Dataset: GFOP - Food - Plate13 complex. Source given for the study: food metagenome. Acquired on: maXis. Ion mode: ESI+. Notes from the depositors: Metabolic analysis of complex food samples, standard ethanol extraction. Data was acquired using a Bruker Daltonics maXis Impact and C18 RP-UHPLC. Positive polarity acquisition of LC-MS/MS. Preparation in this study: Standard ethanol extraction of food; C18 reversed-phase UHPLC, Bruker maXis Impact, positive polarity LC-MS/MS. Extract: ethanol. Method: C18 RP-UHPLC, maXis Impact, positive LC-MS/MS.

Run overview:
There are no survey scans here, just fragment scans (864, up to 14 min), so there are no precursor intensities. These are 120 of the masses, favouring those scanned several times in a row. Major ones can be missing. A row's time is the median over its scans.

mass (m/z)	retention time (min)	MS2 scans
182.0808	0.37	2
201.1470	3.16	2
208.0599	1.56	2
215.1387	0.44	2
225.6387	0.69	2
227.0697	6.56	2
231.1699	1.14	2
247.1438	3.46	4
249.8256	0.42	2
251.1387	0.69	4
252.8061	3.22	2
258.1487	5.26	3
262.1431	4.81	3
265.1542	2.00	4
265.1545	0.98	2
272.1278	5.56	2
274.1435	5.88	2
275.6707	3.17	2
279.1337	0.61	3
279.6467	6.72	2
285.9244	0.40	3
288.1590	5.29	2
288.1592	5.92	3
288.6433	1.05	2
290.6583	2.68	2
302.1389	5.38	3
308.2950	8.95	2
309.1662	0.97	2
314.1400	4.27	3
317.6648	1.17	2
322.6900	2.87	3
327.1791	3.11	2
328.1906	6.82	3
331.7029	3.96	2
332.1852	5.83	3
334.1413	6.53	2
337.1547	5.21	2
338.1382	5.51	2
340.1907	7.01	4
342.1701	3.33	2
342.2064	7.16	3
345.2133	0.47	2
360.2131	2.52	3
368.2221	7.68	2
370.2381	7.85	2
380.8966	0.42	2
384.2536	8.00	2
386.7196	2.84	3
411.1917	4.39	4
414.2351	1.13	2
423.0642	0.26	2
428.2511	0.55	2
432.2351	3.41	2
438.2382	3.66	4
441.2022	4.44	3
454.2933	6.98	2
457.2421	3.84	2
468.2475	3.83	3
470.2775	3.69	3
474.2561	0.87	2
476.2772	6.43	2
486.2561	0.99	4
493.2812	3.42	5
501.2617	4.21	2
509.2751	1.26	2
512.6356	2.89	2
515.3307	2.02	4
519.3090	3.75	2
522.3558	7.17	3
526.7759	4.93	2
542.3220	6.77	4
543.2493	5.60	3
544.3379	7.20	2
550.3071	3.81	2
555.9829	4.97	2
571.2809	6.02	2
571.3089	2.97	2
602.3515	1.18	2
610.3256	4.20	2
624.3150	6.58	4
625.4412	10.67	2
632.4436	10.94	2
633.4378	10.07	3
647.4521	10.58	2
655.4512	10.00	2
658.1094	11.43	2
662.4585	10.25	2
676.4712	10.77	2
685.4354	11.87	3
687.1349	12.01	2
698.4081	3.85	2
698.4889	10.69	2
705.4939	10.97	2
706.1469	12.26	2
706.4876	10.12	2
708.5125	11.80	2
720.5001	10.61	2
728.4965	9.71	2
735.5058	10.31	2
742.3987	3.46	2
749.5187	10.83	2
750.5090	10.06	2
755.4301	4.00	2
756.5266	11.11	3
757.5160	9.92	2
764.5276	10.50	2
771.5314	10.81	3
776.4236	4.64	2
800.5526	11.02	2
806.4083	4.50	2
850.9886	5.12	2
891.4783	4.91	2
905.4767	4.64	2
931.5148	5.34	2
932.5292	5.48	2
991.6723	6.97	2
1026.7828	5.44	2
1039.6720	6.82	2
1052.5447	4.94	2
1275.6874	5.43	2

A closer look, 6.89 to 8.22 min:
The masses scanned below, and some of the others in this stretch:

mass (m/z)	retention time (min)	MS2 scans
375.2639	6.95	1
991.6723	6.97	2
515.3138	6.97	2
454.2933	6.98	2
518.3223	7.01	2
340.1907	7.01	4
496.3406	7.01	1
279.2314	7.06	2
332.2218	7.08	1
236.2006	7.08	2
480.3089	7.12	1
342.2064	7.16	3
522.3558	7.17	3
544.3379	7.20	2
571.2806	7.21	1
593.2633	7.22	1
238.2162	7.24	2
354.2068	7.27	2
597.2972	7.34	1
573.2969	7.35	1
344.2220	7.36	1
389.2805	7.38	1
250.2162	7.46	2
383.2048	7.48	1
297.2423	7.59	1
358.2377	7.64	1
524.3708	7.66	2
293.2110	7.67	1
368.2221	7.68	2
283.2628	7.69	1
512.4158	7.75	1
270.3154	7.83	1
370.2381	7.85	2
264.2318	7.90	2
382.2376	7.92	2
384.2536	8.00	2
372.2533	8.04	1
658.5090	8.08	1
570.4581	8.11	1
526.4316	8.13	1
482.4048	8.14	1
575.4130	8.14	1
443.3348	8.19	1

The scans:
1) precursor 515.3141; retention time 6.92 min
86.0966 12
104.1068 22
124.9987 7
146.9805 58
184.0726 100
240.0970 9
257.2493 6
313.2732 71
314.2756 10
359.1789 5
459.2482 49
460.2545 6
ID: Small ions: 104.1068 C5H14NO+, 86.0966 C5H12N+. Often a marker: 104.1068 (choline); isomers are possible.

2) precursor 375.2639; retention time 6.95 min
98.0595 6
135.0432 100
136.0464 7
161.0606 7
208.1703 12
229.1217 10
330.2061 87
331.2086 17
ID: Ion C22H35N2O3+, likely [M+H]+ of C22H34N2O3; structure open. Class: Benzodioxoles.
Peak formulas, by exact mass:
  330.2061 C20H28NO3+
  229.1217 C15H17O2+
  208.1703 C13H22NO+
  135.0432 C8H7O2+
  98.0595 C5H8NO+

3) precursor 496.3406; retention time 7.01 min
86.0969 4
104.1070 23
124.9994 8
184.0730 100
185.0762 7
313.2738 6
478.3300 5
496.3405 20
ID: Level 3: LPC 16:0 | C24H50NO7P | [M+H]+.
Peak formulas, by exact mass:
  496.3405 C24H51NO7P+ precursor
  478.3300 C24H49NO6P+
  313.2738 C19H37O3+
  184.0730 C5H15NO4P+
  124.9994 C2H6O4P+
  104.1070 C5H14NO+
  86.0969 C5H12N+

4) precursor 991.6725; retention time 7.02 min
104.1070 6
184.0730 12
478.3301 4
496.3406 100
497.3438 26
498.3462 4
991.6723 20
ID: Appears at about the same time as scan 3, and the two masses fit one molecule, C24H50NO7P, as [M+H]+ there and [2M+H]+ here. That would make the ion C48H101N2O14P2+.
Peak formulas, by exact mass:
  991.6723 C48H101N2O14P2+ precursor
  184.0730 C5H15NO4P+
  104.1070 C5H14NO+

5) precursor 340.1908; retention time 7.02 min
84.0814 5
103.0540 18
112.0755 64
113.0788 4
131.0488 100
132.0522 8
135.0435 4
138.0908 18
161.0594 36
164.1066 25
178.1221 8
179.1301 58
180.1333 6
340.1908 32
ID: Ion formula C21H26NO3+; adduct and structure open. Class: Benzodioxoles.
Peak formulas, by exact mass:
  340.1908 C21H26NO3+ precursor
  179.1301 C11H17NO+•
  178.1221 C11H16NO+
  164.1066 C10H14NO+
  161.0594 C10H9O2+
  138.0908 C8H12NO+
  135.0435 C8H7O2+
  131.0488 C9H7O+
  112.0755 C6H10NO+
  103.0540 C8H7+
  84.0814 C5H10N+

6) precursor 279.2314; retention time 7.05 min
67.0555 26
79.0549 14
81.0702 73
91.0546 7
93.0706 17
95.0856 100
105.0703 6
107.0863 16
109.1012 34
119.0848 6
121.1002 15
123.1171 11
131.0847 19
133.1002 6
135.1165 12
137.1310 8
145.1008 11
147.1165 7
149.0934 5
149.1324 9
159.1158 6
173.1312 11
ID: Ion formula C18H31O2+; adduct and structure open. Class: Fatty Acyls.
Peak formulas, by exact mass:
  149.1324 C11H17+
  147.1165 C11H15+
  145.1008 C11H13+
  135.1165 C10H15+
  133.1002 C10H13+
  131.0847 C10H11+
  123.1171 C9H15+
  121.1002 C9H13+
  119.0848 C9H11+
  109.1012 C8H13+
  105.0703 C8H9+
  95.0856 C7H11+
  93.0706 C7H9+
  91.0546 C7H7+
  81.0702 C6H9+
  79.0549 C6H7+

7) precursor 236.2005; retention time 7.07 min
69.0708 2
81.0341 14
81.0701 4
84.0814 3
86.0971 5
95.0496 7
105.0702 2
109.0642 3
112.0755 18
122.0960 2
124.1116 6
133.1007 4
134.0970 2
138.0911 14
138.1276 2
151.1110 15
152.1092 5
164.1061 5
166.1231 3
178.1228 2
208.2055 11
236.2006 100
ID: Probably FA 10:2 amide of piperidine, C15H25NO, as [M+H]+.
Peak formulas, by exact mass:
  236.2006 C15H26NO+ precursor
  208.2055 C14H26N+
  178.1228 C11H16NO+
  166.1231 C10H16NO+
  164.1061 C10H14NO+
  151.1110 C10H15O+
  138.1276 C9H16N+
  138.0911 C8H12NO+
  134.0970 C9H12N+
  133.1007 C10H13+
  124.1116 C8H14N+
  122.0960 C8H12N+
  112.0755 C6H10NO+
  109.0642 C7H9O+
  105.0702 C8H9+
  95.0496 C6H7O+
  86.0971 C5H12N+
  84.0814 C5H10N+
  81.0701 C6H9+
  81.0341 C5H5O+

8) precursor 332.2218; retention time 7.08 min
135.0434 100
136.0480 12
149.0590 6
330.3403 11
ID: Ion formula probably C20H30NO3+. Class: Benzodioxoles.
Peak formulas, by exact mass:
  149.0590 C9H9O2+
  135.0434 C8H7O2+

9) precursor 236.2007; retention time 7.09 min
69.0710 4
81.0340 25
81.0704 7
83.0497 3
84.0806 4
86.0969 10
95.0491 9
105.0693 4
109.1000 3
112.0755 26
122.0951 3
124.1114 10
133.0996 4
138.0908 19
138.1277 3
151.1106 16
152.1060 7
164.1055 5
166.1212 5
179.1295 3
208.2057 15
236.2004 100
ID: Probably FA 10:2 amide of piperidine, C15H25NO, as [M+H]+.
Peak formulas, by exact mass:
  236.2004 C15H26NO+ precursor
  208.2057 C14H26N+
  152.1060 C9H14NO+
  151.1106 C10H15O+
  138.1277 C9H16N+
  138.0908 C8H12NO+
  124.1114 C8H14N+
  122.0951 C8H12N+
  112.0755 C6H10NO+
  109.1000 C8H13+
  105.0693 C8H9+
  95.0491 C6H7O+
  86.0969 C5H12N+
  84.0806 C5H10N+
  83.0497 C5H7O+
  81.0704 C6H9+
  81.0340 C5H5O+

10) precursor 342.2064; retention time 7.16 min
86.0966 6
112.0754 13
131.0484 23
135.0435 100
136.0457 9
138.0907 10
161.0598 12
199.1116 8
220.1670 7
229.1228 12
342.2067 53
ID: Putatively Pipernonaline (C21H27NO3, [M+H]+): O=C(C=CCCCCC=Cc1ccc2c(c1)OCO2)N1CCCCC1. Compound class: Benzodioxoles.
Peak formulas, by exact mass:
  342.2067 C21H28NO3+ precursor
  229.1228 C15H17O2+ from *C=CCCCCC=Cc1ccc2c(c1)OCO2
  199.1116 C14H15O+
  161.0598 C10H9O2+ from *CC=Cc1ccc2c(c1)OCO2
  138.0907 C8H12NO+ from *C=CC(=O)N1CCCCC1
  135.0435 C8H7O2+
  131.0484 C9H7O+
  112.0754 C6H10NO+ from *C(=O)N1CCCCC1
  86.0966 C5H12N+ from *N1CCCCC1

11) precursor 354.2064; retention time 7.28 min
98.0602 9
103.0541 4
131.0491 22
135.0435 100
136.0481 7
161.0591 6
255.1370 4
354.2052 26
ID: Ion formula C22H28NO3+; adduct and structure open. Class: Benzodioxoles.
Peak formulas, by exact mass:
  354.2052 C22H28NO3+ precursor
  255.1370 C17H19O2+
  161.0591 C10H9O2+
  135.0435 C8H7O2+
  131.0491 C9H7O+
  103.0541 C8H7+
  98.0602 C5H8NO+

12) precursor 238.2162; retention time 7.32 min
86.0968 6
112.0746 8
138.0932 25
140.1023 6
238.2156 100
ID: Ion formula probably C15H28NO+.

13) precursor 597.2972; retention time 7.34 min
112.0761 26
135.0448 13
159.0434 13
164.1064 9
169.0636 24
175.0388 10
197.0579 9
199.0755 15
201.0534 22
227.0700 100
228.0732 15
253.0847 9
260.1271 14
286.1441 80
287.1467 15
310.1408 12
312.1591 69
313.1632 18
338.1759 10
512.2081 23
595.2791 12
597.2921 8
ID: Ion C36H41N2O6+, likely [M+H]+ of C36H40N2O6; structure open. Class: Benzodioxoles.
Peak formulas, by exact mass:
  597.2921 C36H41N2O6+ precursor
  338.1759 C21H24NO3+
  312.1591 C19H22NO3+
  310.1408 C16H22O6+•
  286.1441 C17H20NO3+
  260.1271 C15H18NO3+
  253.0847 C16H13O3+
  227.0700 C14H11O3+
  201.0534 C12H9O3+
  199.0755 C13H11O2+
  175.0388 C10H7O3+
  169.0636 C12H9O+
  164.1064 C10H14NO+
  159.0434 C10H7O2+
  112.0761 C6H10NO+
Candidates for C36H40N2O6 [M+H]+, with the chance of each:
  O=C(C1C=CC(C=Cc2ccc3c(c2)OCO3)C(C=Cc2ccc3c(c2)OCO3)C1C(=O)N1CCCCC1)N1CCCCC1, p=7%
  Pipercyclobutanamide B, O=C(C=CC1C(C=CC=Cc2ccc3c(c2)OCO3)C(C(=O)N2CCCCC2)C1c1ccc2c(c1)OCO2)N1CCCCC1, p=5%
  O=C(C=CC1C(C=Cc2ccc3c(c2)OCO3)C(C=Cc2ccc3c(c2)OCO3)C1C(=O)N1CCCCC1)N1CCCCC1, p=4%
  O=C(C=CC1C(C=Cc2ccc3c(c2)OCO3)C(C=CC(=O)N2CCCCC2)C1c1ccc2c(c1)OCO2)N1CCCCC1 (in silico), p=4%
  not listed, p=80%

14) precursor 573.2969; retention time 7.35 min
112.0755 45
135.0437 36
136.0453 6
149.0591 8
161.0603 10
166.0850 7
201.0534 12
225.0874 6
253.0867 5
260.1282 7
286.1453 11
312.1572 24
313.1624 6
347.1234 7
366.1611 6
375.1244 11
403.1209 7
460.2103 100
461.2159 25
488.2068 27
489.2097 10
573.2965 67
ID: Ion C34H41N2O6+, likely [M+H]+ of C34H40N2O6; structure open. Class: Benzodioxoles.
Peak formulas, by exact mass:
  573.2965 C34H41N2O6+ precursor
  488.2068 C29H30NO6+
  460.2103 C28H30NO5+
  347.1234 C17H19N2O6+
  312.1572 C19H22NO3+
  286.1453 C20H18N2+•
  260.1282 C15H18NO3+
  253.0867 C16H13O3+
  225.0874 C10H13N2O4+
  201.0534 C12H9O3+
  166.0850 C9H12NO2+
  161.0603 C10H9O2+
  149.0591 C9H9O2+
  135.0437 C8H7O2+
  112.0755 C6H10NO+
Candidates for C34H40N2O6 [M+H]+, with the chance of each:
  O=C(C1C=CC(c2ccc3c(c2)OCO3)C(C(=O)N2CCCCC2)C1CCc1ccc2c(c1)OCO2)N1CCCCC1, p=27%
  O=C(C=CC1C(CCc2ccc3c(c2)OCO3)C(C(=O)N2CCCCC2)C1c1ccc2c(c1)OCO2)N1CCCCC1, p=6%
  O=C(C1C=CC(c2ccc3c(c2)OCO3)C(CCc2ccc3c(c2)OCO3)C1C(=O)N1CCCCC1)N1CCCCC1 (in silico), p=5%
  not listed, p=62%

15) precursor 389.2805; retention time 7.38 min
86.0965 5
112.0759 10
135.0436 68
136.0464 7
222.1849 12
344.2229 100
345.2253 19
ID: Ion C23H37N2O3+, likely [M+NH4]+ of C23H33NO3; structure open. Class: Benzodioxoles.
Peak formulas, by exact mass:
  344.2229 C21H30NO3+
  222.1849 C14H24NO+
  135.0436 C8H7O2+
  112.0759 C6H10NO+
  86.0965 C5H12N+
Candidates for C23H33NO3 [M+NH4]+, with the chance of each:
  11-(1,3-benzodioxol-5-yl)-1-piperidin-1-ylundec-10-en-1-one, O=C(CCCCCCCCC=Cc1ccc2c(c1)OCO2)N1CCCCC1 (in silico), p=21%
  not listed, p=79%

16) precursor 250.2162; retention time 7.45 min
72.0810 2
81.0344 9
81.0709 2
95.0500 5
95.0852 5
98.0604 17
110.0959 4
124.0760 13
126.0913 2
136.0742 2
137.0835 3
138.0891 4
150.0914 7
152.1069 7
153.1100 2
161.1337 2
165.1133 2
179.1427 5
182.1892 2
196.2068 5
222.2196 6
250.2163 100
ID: Tentatively the lipid FA 12:2 amide of pyrrolidine (C16H27NO, [M+H]+).
Peak formulas, by exact mass:
  250.2163 C16H28NO+ precursor
  182.1892 C12H24N+
  179.1427 C12H19O+
  152.1069 C9H14NO+
  150.0914 C9H12NO+
  137.0835 C8H11NO+•
  126.0913 C7H12NO+
  124.0760 C7H10NO+
  110.0959 C7H12N+
  98.0604 C5H8NO+
  95.0852 C7H11+
  72.0810 C4H10N+

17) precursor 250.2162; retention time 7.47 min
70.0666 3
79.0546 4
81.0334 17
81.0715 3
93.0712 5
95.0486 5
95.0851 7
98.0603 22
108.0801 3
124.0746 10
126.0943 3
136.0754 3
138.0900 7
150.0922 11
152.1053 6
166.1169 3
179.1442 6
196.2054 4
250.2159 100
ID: Tentatively the lipid FA 12:2 amide of pyrrolidine (C16H27NO, [M+H]+).
Peak formulas, by exact mass:
  250.2159 C16H28NO+ precursor
  196.2054 C13H26N+
  138.0900 C8H12NO+
  136.0754 C8H10NO+
  124.0746 C7H10NO+
  108.0801 C7H10N+
  98.0603 C5H8NO+
  95.0851 C7H11+
  95.0486 C6H7O+
  81.0334 C5H5O+
  79.0546 C6H7+

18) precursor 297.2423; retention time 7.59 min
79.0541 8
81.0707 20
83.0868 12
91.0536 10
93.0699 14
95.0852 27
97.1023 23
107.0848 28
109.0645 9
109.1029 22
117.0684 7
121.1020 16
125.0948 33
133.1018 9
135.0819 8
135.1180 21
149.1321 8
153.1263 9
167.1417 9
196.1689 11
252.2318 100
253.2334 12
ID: Ion formula C18H33O3+; adduct and structure open.

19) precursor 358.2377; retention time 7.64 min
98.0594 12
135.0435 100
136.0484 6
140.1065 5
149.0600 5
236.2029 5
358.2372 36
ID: Ion C22H32NO3+, likely [M+H]+ of C22H31NO3; structure open. Class: Benzodioxoles.
Peak formulas, by exact mass:
  358.2372 C22H32NO3+ precursor
  149.0600 C9H9O2+
  140.1065 C8H14NO+
  135.0435 C8H7O2+
  98.0594 C5H8NO+
Candidates for C22H31NO3 [M+H]+, with the chance of each:
  O=C(CCCCCCCCC=Cc1ccc2c(c1)OCO2)N1CCCC1 (in silico), p=19%
  not listed, p=81%

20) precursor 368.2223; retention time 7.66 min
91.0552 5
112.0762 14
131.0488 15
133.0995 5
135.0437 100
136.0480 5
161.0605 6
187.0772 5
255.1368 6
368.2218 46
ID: Ion formula C23H30NO3+; adduct and structure open. Class: Benzodioxoles.
Peak formulas, by exact mass:
  368.2218 C23H30NO3+ precursor
  255.1368 C17H19O2+
  135.0437 C8H7O2+
  131.0488 C9H7O+
  112.0762 C6H10NO+

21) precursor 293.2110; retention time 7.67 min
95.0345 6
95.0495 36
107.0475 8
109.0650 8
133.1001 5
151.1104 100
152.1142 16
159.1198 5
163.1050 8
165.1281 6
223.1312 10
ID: Ion formula C18H29O3+; adduct and structure open.
Peak formulas, by exact mass:
  223.1312 C13H19O3+
  151.1104 C10H15O+
  133.1001 C10H13+
  109.0650 C7H9O+
  95.0495 C6H7O+
Candidates for C18H28O3 [M+H]+, with the chance of each:
  FA 18:4+1O, CCC=CCC1C(=O)C=CC1CCCCCCCC(=O)O, p=7%
  12,13(S)-EOTrE, CCC=CCC1OC1=CC=CCCCCCCCC(=O)O, p=4%
  not listed, p=89%

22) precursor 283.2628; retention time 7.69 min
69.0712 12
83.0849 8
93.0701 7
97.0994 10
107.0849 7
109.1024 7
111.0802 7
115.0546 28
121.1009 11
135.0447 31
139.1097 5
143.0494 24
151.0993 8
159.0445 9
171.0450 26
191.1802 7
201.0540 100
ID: Ion formula probably C18H35O2+. This spectrum alone may not be enough to confirm it. Some main peaks are unassigned, so the spectrum may be mixed.

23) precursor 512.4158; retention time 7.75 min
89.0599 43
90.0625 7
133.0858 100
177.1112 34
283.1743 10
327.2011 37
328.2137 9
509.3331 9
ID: Ion C26H58NO8+, likely [M+NH4]+ of C26H54O8; structure open. Class: Organooxygen compounds.
Peak formulas, by exact mass:
  327.2011 C14H31O8+
  283.1743 C12H27O7+
  177.1112 C8H17O4+
  133.0858 C6H13O3+
  89.0599 C4H9O2+

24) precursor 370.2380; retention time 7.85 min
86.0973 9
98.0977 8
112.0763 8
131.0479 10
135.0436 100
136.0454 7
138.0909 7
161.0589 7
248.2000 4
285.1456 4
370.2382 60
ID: Ion formula C23H32NO3+; adduct and structure open. Class: Benzodioxoles.
Peak formulas, by exact mass:
  370.2382 C23H32NO3+ precursor
  248.2000 C16H26NO+
  161.0589 C10H9O2+
  138.0909 C8H12NO+
  135.0436 C8H7O2+
  131.0479 C9H7O+
  112.0763 C6H10NO+

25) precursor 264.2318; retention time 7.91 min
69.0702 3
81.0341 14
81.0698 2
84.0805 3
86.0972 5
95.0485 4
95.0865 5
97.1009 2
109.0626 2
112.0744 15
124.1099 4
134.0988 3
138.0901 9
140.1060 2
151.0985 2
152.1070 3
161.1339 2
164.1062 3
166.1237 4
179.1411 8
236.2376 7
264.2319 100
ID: Tentatively the lipid FA 12:2 amide of piperidine (C17H29NO, [M+H]+).
Peak formulas, by exact mass:
  264.2319 C17H30NO+ precursor
  236.2376 C16H30N+
  164.1062 C10H14NO+
  152.1070 C9H14NO+
  151.0985 C9H13NO+•
  140.1060 C8H14NO+
  138.0901 C8H12NO+
  112.0744 C6H10NO+
  97.1009 C7H13+
  95.0485 C6H7O+
  86.0972 C5H12N+
  84.0805 C5H10N+
  81.0698 C6H9+
  81.0341 C5H5O+
  69.0702 C5H9+

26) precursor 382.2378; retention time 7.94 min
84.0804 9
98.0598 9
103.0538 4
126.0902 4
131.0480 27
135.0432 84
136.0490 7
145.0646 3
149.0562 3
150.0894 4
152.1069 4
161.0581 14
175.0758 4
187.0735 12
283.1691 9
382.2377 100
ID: Tentatively O=C(C=CC=CCCCCCCC=Cc1ccc2c(c1)OCO2)N1CCCC1 or a related isomer (C24H31NO3, [M+H]+). Class: Benzodioxoles.
Peak formulas, by exact mass:
  382.2377 C24H32NO3+ precursor
  283.1691 C19H23O2+
  175.0758 C11H11O2+
  152.1069 C9H14NO+
  145.0646 C10H9O+
  135.0432 C8H7O2+
  131.0480 C9H7O+
  126.0902 C7H12NO+
  103.0538 C8H7+
  98.0598 C5H8NO+
  84.0804 C5H10N+

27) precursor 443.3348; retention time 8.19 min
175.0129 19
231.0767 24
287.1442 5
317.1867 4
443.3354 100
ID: Ion formula probably C23H48NaO6+. Another ion of the same compound would help confirm this.

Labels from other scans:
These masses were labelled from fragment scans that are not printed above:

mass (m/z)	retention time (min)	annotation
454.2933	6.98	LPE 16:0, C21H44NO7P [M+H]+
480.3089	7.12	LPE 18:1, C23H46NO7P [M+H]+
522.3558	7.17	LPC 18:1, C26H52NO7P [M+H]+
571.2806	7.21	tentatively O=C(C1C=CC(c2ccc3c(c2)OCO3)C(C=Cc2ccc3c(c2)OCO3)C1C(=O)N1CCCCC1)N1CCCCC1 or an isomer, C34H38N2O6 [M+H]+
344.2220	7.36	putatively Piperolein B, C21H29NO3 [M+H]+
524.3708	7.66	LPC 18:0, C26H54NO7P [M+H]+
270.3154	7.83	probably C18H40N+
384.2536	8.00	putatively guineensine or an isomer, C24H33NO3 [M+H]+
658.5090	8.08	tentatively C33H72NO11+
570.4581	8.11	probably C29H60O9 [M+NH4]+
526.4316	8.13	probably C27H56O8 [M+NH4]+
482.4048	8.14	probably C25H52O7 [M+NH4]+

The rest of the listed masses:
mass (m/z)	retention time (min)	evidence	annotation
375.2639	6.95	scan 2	probably C22H34N2O3 [M+H]+
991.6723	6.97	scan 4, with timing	probably [2M+H]+ of the molecule that gives 496.3406 (LPC 16:0)
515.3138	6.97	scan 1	unlabelled
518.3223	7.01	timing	probably [M+Na]+ of the molecule that gives 496.3406 (LPC 16:0)
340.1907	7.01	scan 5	C21H26NO3+
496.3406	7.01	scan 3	LPC 16:0, C24H50NO7P [M+H]+
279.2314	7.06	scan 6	C18H31O2+
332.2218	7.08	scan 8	tentatively C20H30NO3+
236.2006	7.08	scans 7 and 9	likely FA 10:2 amide of piperidine, C15H25NO [M+H]+
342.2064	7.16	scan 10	putatively Pipernonaline, C21H27NO3 [M+H]+
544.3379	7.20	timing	probably [M+Na]+ of the molecule that gives 522.3558 (LPC 18:1)
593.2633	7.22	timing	probably [M+Na]+ of the molecule that gives 571.2806 (C34H38N2O6)
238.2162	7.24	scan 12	tentatively C15H28NO+
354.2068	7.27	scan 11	C22H28NO3+
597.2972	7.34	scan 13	probably C36H40N2O6 [M+H]+
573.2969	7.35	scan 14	probably C34H40N2O6 [M+H]+
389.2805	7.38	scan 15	probably C23H33NO3 [M+NH4]+
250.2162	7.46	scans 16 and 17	tentatively FA 12:2 amide of pyrrolidine, C16H27NO [M+H]+
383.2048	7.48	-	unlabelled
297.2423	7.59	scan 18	probably C18H33O3+
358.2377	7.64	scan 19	probably C22H31NO3 [M+H]+
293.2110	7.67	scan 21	C18H29O3+
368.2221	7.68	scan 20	C23H30NO3+
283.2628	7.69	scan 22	tentatively C18H35O2+ (the spectrum may be mixed)
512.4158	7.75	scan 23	probably C26H54O8 [M+NH4]+
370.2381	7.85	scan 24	C23H32NO3+
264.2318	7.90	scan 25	tentatively FA 12:2 amide of piperidine, C17H29NO [M+H]+
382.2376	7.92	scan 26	tentatively O=C(C=CC=CCCCCCCC=Cc1ccc2c(c1)OCO2)N1CCCC1 or an isomer, C24H31NO3 [M+H]+
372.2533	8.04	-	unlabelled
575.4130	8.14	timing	probably [M+Na]+ of the molecule that gives 570.4581 (C29H60O9)
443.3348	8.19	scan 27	tentatively C23H48NaO6+

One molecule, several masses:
- At 7.01 min, 3 masses probably come from one molecule, LPC 16:0 (C24H50NO7P): 496.3406 [M+H]+, 518.3223 [M+Na]+ and 991.6723 [2M+H]+.
- At 7.17 min, 2 masses probably come from one molecule, LPC 18:1 (C26H52NO7P): 522.3558 [M+H]+ and 544.3379 [M+Na]+.
- At 7.21 min, 2 masses probably come from one molecule, tentatively O=C(C1C=CC(c2ccc3c(c2)OCO3)C(C=Cc2ccc3c(c2)OCO3)C1C(=O)N1CCCCC1)N1CCCCC1 or an isomer (C34H38N2O6): 571.2806 [M+H]+ and 593.2633 [M+Na]+.
- At 8.11 min, 2 masses probably come from one molecule, C29H60O9: 570.4581 [M+NH4]+ and 575.4130 [M+Na]+.